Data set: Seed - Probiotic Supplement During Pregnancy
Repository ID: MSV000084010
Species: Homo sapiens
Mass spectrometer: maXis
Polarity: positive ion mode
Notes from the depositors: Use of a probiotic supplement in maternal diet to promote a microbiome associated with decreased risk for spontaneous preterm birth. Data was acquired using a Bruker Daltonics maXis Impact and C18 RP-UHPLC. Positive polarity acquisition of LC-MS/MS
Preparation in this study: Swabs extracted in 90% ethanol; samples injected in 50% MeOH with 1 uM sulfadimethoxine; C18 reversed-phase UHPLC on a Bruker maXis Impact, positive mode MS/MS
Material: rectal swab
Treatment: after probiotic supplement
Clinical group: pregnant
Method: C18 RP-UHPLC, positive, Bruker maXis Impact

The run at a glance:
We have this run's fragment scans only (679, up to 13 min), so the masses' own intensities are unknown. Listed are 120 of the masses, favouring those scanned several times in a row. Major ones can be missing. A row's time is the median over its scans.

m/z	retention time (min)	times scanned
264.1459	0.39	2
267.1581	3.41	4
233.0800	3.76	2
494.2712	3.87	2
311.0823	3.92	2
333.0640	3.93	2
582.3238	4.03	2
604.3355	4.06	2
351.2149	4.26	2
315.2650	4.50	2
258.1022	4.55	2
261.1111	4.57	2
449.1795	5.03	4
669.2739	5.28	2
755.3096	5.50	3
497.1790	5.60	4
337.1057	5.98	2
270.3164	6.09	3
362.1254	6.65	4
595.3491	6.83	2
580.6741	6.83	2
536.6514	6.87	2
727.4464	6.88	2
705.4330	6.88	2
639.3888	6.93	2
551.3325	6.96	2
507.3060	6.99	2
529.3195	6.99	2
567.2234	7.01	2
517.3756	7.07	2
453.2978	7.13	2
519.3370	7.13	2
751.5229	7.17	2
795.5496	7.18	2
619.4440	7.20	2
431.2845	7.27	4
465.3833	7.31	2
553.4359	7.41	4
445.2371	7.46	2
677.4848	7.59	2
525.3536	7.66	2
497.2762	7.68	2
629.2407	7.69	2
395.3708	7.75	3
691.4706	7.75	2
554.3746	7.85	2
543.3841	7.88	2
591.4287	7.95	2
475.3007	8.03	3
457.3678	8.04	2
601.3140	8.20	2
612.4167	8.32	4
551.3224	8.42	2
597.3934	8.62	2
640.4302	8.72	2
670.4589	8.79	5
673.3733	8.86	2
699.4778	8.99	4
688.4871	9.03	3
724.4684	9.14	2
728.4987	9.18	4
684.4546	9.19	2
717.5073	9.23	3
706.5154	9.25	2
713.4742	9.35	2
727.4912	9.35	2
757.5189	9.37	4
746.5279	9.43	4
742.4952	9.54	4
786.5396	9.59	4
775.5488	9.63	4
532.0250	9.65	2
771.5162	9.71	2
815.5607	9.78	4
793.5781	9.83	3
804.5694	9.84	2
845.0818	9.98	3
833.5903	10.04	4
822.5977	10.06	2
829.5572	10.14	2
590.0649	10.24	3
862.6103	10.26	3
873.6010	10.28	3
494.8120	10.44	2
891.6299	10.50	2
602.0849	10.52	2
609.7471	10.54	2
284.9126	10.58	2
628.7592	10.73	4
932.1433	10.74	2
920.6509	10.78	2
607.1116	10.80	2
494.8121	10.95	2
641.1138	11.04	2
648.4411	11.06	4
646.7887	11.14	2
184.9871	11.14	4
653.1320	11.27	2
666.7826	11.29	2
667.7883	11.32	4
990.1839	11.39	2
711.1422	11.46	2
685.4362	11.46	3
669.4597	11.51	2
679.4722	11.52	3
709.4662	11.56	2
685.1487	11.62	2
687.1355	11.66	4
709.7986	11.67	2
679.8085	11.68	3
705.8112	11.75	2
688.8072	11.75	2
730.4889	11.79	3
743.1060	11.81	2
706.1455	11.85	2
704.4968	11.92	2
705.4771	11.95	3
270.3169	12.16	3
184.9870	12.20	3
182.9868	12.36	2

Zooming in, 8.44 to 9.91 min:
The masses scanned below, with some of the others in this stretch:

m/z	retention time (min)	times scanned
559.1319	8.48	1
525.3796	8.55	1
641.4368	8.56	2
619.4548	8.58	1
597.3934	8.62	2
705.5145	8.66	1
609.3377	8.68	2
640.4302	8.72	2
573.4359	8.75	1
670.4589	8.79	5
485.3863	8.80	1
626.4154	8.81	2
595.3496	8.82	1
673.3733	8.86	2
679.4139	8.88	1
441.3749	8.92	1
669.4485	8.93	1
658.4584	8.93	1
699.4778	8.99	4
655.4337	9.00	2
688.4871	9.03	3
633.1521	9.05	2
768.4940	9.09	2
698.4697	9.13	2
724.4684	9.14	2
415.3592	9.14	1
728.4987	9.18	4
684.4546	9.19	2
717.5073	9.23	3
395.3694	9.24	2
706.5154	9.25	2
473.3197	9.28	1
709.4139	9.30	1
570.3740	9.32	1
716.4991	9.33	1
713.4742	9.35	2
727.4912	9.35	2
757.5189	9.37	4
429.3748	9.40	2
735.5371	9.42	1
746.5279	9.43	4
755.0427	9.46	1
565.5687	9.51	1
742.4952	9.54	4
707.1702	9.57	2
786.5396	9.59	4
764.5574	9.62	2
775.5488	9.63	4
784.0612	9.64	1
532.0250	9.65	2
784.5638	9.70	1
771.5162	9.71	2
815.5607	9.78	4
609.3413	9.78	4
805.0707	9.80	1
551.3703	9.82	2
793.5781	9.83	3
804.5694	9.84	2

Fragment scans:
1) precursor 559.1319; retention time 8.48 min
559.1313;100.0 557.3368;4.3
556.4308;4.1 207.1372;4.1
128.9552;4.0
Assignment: Reads as siloxane background ion. This scan alone may not settle the call. Confidence 0.93.

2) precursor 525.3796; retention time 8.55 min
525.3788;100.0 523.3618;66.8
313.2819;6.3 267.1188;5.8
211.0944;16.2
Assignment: Composition C28H54NaO7+; not identified further. This scan alone may not settle the call.

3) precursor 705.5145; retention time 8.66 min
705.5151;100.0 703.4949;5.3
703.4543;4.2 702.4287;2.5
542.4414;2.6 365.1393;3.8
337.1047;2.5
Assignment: Best ion formula, uncertain: C37H74N2O8P+. This scan alone may not settle the call.

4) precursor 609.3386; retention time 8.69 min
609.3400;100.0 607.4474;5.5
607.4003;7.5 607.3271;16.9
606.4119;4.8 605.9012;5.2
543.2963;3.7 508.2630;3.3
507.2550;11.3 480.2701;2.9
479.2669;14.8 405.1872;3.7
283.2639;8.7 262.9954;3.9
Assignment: Reads as siloxane background ion. This scan alone may not settle the call. Confidence 0.87.

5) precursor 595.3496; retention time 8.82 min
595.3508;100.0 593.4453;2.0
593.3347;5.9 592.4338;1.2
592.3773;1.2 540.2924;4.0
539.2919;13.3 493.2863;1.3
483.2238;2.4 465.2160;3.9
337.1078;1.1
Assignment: Mass differences fit C4H8 to 539.2919. Formula candidates: C32H51O10+, score 0.27.

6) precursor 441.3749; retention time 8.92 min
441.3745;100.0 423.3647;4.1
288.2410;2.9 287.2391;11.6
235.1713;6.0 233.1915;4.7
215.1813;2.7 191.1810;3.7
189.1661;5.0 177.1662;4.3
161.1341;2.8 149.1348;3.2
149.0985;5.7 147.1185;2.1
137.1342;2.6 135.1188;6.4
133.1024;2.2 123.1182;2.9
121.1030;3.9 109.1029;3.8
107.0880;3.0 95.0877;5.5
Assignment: [M+H]+ of C30H48O2, probably 11-oxo-alpha-amyrin, CC1CCC2(C)CCC3(C)C(=CC(=O)C4C5(C)CCC(O)C(C)(C)C5CCC43C)C2C1C. Confidence 0.72. Likely class: Prenol lipids.
Possible structures for C30H48O2 [M+H]+ (probability):
  11-oxo-alpha-amyrin, CC1CCC2(C)CCC3(C)C(=CC(=O)C4C5(C)CCC(O)C(C)(C)C5CCC43C)C2C1C 0.72
  11-oxo-beta-amyrin, CC1(C)CCC2(C)CCC3(C)C(=CC(=O)C4C5(C)CCC(O)C(C)(C)C5CCC43C)C2C1 0.16
  something else 0.12
Assigned peaks:
  109.1029 = C8H13+
  121.1030 = C9H13+
  123.1182 = C9H15+
  133.1024 = C10H13+
  135.1188 = C10H15+
  137.1342 = C10H17+
  147.1185 = C11H15+
  161.1341 = C12H17+
  189.1661 = C14H21+
  191.1810 = C14H23+
  215.1813 = C16H23+
  233.1915 = C16H25O+
  235.1713 = C15H23O2+
  287.2391 = C20H31O+
  423.3647 = C30H47O+ loss of H2O
  441.3745 = precursor

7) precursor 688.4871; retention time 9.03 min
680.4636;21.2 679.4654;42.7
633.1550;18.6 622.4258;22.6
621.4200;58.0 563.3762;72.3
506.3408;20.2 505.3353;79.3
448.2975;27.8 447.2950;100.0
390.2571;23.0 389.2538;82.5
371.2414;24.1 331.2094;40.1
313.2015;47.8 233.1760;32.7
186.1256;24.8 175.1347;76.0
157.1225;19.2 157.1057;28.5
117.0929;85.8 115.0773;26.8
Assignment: Small ions: 117.0929 C6H13O2+, 115.0773 C6H11O2+.

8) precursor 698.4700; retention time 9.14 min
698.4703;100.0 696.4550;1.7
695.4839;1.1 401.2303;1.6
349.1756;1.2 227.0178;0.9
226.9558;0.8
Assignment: Best ion formula, uncertain: C38H69NO8P+. This scan alone may not settle the call.

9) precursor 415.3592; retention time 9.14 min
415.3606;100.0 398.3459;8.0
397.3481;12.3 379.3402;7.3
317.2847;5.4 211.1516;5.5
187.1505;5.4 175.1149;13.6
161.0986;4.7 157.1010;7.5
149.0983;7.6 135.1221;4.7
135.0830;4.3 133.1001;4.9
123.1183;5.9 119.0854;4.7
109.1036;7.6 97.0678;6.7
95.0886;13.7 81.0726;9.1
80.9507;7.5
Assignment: C28H47O2+; most likely C28H46O2 as [M+H]+. No structure assigned.

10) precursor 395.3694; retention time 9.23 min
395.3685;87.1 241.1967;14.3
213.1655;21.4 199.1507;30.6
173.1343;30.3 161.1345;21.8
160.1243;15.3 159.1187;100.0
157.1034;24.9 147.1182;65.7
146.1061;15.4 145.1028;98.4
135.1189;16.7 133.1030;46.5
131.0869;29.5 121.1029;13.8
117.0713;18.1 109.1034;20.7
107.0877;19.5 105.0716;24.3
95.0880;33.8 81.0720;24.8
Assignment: Best ion formula, uncertain: C29H47+. Confidence 0.88. Likely class: Steroids and steroid derivatives.
Possible structures (probability):
  Ikshusterol, CCC(CCC(C)C1CCC2C3C(O)C=C4CC(O)CCC4(C)C3CCC12C)C(C)C as [M+H-2H2O]+ 0.19
  Stigmast-4-ene-3,6-diol, CCC(CCC(C)C1CCC2C3CC(O)C4=CC(O)CCC4(C)C3CCC12C)C(C)C as [M+H-2H2O]+ 0.04
  CCC(CCC(C)C1CCC2C3C=CC4=CC=CCC4(C)C3CCC12C)C(C)C as [M+H]+ 0.04
  something else 0.73
Assigned peaks:
  105.0716 = C8H9+
  117.0713 = C9H9+
  121.1029 = C9H13+
  131.0869 = C10H11+
  133.1030 = C10H13+
  135.1189 = C10H15+
  145.1028 = C11H13+
  147.1182 = C11H15+
  159.1187 = C12H15+
  161.1345 = C12H17+
  173.1343 = C13H17+
  199.1507 = C15H19+
  213.1655 = C16H21+
  241.1967 = C18H25+
  395.3685 = precursor

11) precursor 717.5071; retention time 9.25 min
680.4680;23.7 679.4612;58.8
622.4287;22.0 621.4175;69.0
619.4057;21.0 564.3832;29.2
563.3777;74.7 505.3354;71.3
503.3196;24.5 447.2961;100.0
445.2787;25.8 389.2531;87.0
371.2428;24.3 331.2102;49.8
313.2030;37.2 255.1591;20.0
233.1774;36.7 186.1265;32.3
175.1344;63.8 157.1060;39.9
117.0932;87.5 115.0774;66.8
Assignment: Small ions: 115.0774 C6H11O2+.

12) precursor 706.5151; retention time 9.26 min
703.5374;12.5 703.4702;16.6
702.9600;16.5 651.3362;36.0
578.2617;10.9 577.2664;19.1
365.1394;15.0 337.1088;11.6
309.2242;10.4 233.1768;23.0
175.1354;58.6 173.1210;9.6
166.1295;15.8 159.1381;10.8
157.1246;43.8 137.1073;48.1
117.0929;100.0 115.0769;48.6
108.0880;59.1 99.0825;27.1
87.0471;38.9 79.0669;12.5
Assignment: Small ions: 117.0929 C6H13O2+, 99.0825 C6H11O+.

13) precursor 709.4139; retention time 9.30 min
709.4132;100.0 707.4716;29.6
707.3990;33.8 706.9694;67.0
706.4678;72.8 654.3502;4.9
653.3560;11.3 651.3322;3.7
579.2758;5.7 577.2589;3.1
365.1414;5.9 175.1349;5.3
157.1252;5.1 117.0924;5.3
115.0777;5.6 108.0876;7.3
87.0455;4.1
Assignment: Mass differences fit C4H8 to 653.3560. Small ions: 87.0455 C4H7O2+.

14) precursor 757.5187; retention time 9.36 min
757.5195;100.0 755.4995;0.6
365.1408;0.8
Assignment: Best ion formula, uncertain: C43H75NaO7P+. This ion alone may not settle the call.

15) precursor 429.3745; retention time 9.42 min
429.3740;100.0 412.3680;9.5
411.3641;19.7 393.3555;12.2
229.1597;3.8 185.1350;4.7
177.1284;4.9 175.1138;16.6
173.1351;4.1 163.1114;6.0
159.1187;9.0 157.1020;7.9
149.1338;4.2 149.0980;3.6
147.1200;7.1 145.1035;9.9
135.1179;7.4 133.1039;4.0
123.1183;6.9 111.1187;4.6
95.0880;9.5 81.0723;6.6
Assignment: [M+H]+ of C29H48O2; a weak lead is CCC(CCC(C)C1CCC2C3C(=O)C=C4CC(O)CCC4(C)C3CCC12C)C(C)C or something close to it. Confidence 0.51. Likely class: Steroids and steroid derivatives.
Possible structures for C29H48O2 [M+H]+ (probability):
  CCC(CCC(C)C1CCC2C3C(=O)C=C4CC(O)CCC4(C)C3CCC12C)C(C)C 0.35
  CCC(CCC(C)C1CCC2C3C(C=O)=C4CC(O)CCC4(C)C3CCC12C)C(C)C 0.07
  Stigmastane-3,6-dione, CCC(CCC(C)C1CCC2C3CC(=O)C4CC(=O)CCC4(C)C3CCC12C)C(C)C 0.05
  something else 0.53
Assigned peaks:
  111.1187 = C8H15+
  123.1183 = C9H15+
  135.1179 = C10H15+
  149.0980 = C10H13O+
  149.1338 = C11H17+
  157.1020 = C12H13+
  159.1187 = C12H15+
  163.1114 = C11H15O+
  175.1138 = C12H15O+
  177.1284 = C12H17O+
  185.1350 = C14H17+
  229.1597 = C16H21O+
  393.3555 = C29H45+ loss of 2 H2O
  411.3641 = C29H47O+ loss of H2O
  429.3740 = precursor

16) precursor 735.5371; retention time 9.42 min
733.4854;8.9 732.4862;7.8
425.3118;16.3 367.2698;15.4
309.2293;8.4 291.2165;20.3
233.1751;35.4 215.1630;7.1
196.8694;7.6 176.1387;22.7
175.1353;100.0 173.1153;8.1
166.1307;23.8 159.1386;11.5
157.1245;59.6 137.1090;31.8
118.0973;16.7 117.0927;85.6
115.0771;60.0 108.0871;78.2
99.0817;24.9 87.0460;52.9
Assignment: Best ion formula, uncertain: C41H77NaO7P+. This ion alone may not settle the call.

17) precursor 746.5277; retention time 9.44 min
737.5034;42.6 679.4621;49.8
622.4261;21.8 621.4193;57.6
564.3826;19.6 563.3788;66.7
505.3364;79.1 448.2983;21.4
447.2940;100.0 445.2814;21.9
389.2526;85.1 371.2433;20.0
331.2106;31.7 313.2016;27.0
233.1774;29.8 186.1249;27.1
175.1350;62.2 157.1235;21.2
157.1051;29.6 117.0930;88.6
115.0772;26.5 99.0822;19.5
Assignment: Small ions: 117.0930 C6H13O2+, 115.0772 C6H11O2+, 99.0822 C6H11O+.

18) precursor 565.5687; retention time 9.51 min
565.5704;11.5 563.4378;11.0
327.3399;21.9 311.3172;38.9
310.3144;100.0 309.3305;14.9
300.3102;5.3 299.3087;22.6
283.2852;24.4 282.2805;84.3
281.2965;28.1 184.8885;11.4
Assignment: [M+H]+ of C36H72N2O2; probably N-[2-(hexadecanoylamino)ethyl]octadecanamide, CCCCCCCCCCCCCCCCCC(=O)NCCNC(=O)CCCCCCCCCCCCCCC or a near isomer. Confidence 0.73. Likely class: Fatty Acyls.
Assigned peaks:
  281.2965 = C18H37N2+
  282.2805 = C18H36NO+
  299.3087 = C18H39N2O+
  309.3305 = C20H41N2+
  310.3144 = C20H40NO+
  327.3399 = C20H43N2O+
  565.5704 = precursor

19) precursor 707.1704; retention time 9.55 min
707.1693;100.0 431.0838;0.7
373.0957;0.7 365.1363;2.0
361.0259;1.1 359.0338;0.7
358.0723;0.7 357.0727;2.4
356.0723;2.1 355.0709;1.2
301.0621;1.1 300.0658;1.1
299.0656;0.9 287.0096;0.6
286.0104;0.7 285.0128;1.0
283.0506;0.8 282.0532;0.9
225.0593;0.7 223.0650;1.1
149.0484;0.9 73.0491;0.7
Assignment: Reads as siloxane background ion. This scan alone may not settle the call. Confidence 0.93.

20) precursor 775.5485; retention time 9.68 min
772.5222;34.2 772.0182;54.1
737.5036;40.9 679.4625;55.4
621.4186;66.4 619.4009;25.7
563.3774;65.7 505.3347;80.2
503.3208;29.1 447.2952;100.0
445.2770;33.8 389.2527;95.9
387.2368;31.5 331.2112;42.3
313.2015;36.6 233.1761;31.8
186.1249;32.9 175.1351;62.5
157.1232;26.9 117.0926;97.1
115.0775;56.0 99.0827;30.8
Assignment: No confident match or formula.

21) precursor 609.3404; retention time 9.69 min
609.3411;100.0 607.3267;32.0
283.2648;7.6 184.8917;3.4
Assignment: Best ion formula, uncertain: C34H50NaO8+.

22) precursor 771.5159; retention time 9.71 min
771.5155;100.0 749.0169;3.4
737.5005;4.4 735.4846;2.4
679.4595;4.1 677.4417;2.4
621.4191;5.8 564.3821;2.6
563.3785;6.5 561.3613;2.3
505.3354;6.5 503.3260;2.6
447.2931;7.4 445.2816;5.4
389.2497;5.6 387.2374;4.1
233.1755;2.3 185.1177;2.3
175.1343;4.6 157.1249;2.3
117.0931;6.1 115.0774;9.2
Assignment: Small ions: 117.0931 C6H13O2+, 115.0774 C6H11O2+.

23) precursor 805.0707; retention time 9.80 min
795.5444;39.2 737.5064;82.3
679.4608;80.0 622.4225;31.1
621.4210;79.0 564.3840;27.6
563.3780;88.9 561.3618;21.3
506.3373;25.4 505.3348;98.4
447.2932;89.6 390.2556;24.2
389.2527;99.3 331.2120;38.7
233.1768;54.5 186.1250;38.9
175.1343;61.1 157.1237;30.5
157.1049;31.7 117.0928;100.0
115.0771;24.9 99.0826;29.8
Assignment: Small ions: 117.0928 C6H13O2+, 115.0771 C6H11O2+.

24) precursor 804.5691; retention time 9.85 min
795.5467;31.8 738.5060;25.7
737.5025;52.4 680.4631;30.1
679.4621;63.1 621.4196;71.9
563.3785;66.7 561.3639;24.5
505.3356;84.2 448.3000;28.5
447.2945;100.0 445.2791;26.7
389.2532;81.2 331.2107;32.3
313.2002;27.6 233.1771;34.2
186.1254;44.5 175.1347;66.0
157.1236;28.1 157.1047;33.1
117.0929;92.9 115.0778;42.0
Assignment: Small ions: 117.0929 C6H13O2+.

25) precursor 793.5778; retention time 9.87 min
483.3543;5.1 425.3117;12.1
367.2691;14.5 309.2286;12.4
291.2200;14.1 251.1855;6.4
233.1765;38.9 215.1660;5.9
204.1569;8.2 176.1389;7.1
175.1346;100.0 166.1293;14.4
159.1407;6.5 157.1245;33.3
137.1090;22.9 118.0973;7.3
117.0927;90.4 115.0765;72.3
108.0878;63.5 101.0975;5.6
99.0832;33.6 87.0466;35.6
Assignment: Small ions: 157.1245 C9H17O2+, 137.1090 C8H13N2+.

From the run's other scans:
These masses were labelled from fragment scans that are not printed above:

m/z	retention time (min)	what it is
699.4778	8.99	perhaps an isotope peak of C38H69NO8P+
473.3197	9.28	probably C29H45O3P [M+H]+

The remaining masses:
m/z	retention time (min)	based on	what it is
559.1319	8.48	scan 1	probably a siloxane background ion
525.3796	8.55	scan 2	probably C28H54NaO7+
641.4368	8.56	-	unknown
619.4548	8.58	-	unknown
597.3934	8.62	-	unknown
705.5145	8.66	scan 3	tentatively C37H74N2O8P+
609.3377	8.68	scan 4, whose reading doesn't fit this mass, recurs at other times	unknown (perhaps background, or a peak's tail)
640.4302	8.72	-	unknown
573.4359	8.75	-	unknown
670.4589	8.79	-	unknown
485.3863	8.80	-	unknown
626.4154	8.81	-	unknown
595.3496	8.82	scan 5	unknown
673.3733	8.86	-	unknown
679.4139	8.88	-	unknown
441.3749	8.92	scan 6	likely 11-oxo-alpha-amyrin, C30H48O2 [M+H]+
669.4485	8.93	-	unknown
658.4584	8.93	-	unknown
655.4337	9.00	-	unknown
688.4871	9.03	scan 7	unknown
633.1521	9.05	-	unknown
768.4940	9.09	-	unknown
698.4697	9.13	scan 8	tentatively C38H69NO8P+
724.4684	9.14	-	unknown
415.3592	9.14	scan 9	probably C28H46O2 [M+H]+
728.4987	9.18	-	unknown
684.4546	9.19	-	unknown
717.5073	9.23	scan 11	unknown
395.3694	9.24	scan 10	tentatively C29H47+
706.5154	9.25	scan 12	unknown
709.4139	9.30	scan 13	unknown
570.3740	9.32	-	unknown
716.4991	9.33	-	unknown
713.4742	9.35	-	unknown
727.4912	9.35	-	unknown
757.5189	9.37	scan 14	tentatively C43H75NaO7P+
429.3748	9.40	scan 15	tentatively CCC(CCC(C)C1CCC2C3C(=O)C=C4CC(O)CCC4(C)C3CCC12C)C(C)C or an isomer, C29H48O2 [M+H]+
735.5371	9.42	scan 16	tentatively C41H77NaO7P+
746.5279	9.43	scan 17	unknown
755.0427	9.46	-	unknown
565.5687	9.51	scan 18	likely N-[2-(hexadecanoylamino)ethyl]octadecanamide or an isomer, C36H72N2O2 [M+H]+, usually a lab contaminant
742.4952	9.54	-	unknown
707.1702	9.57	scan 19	probably a siloxane background ion
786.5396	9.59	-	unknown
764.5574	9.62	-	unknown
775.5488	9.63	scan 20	unknown
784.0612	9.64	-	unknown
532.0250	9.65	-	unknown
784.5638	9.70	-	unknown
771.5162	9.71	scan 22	unknown
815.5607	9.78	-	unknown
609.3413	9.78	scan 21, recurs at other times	tentatively C34H50NaO8+ (perhaps background, or a peak's tail)
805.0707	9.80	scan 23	unknown
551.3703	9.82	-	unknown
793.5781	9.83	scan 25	unknown
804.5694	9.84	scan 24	unknown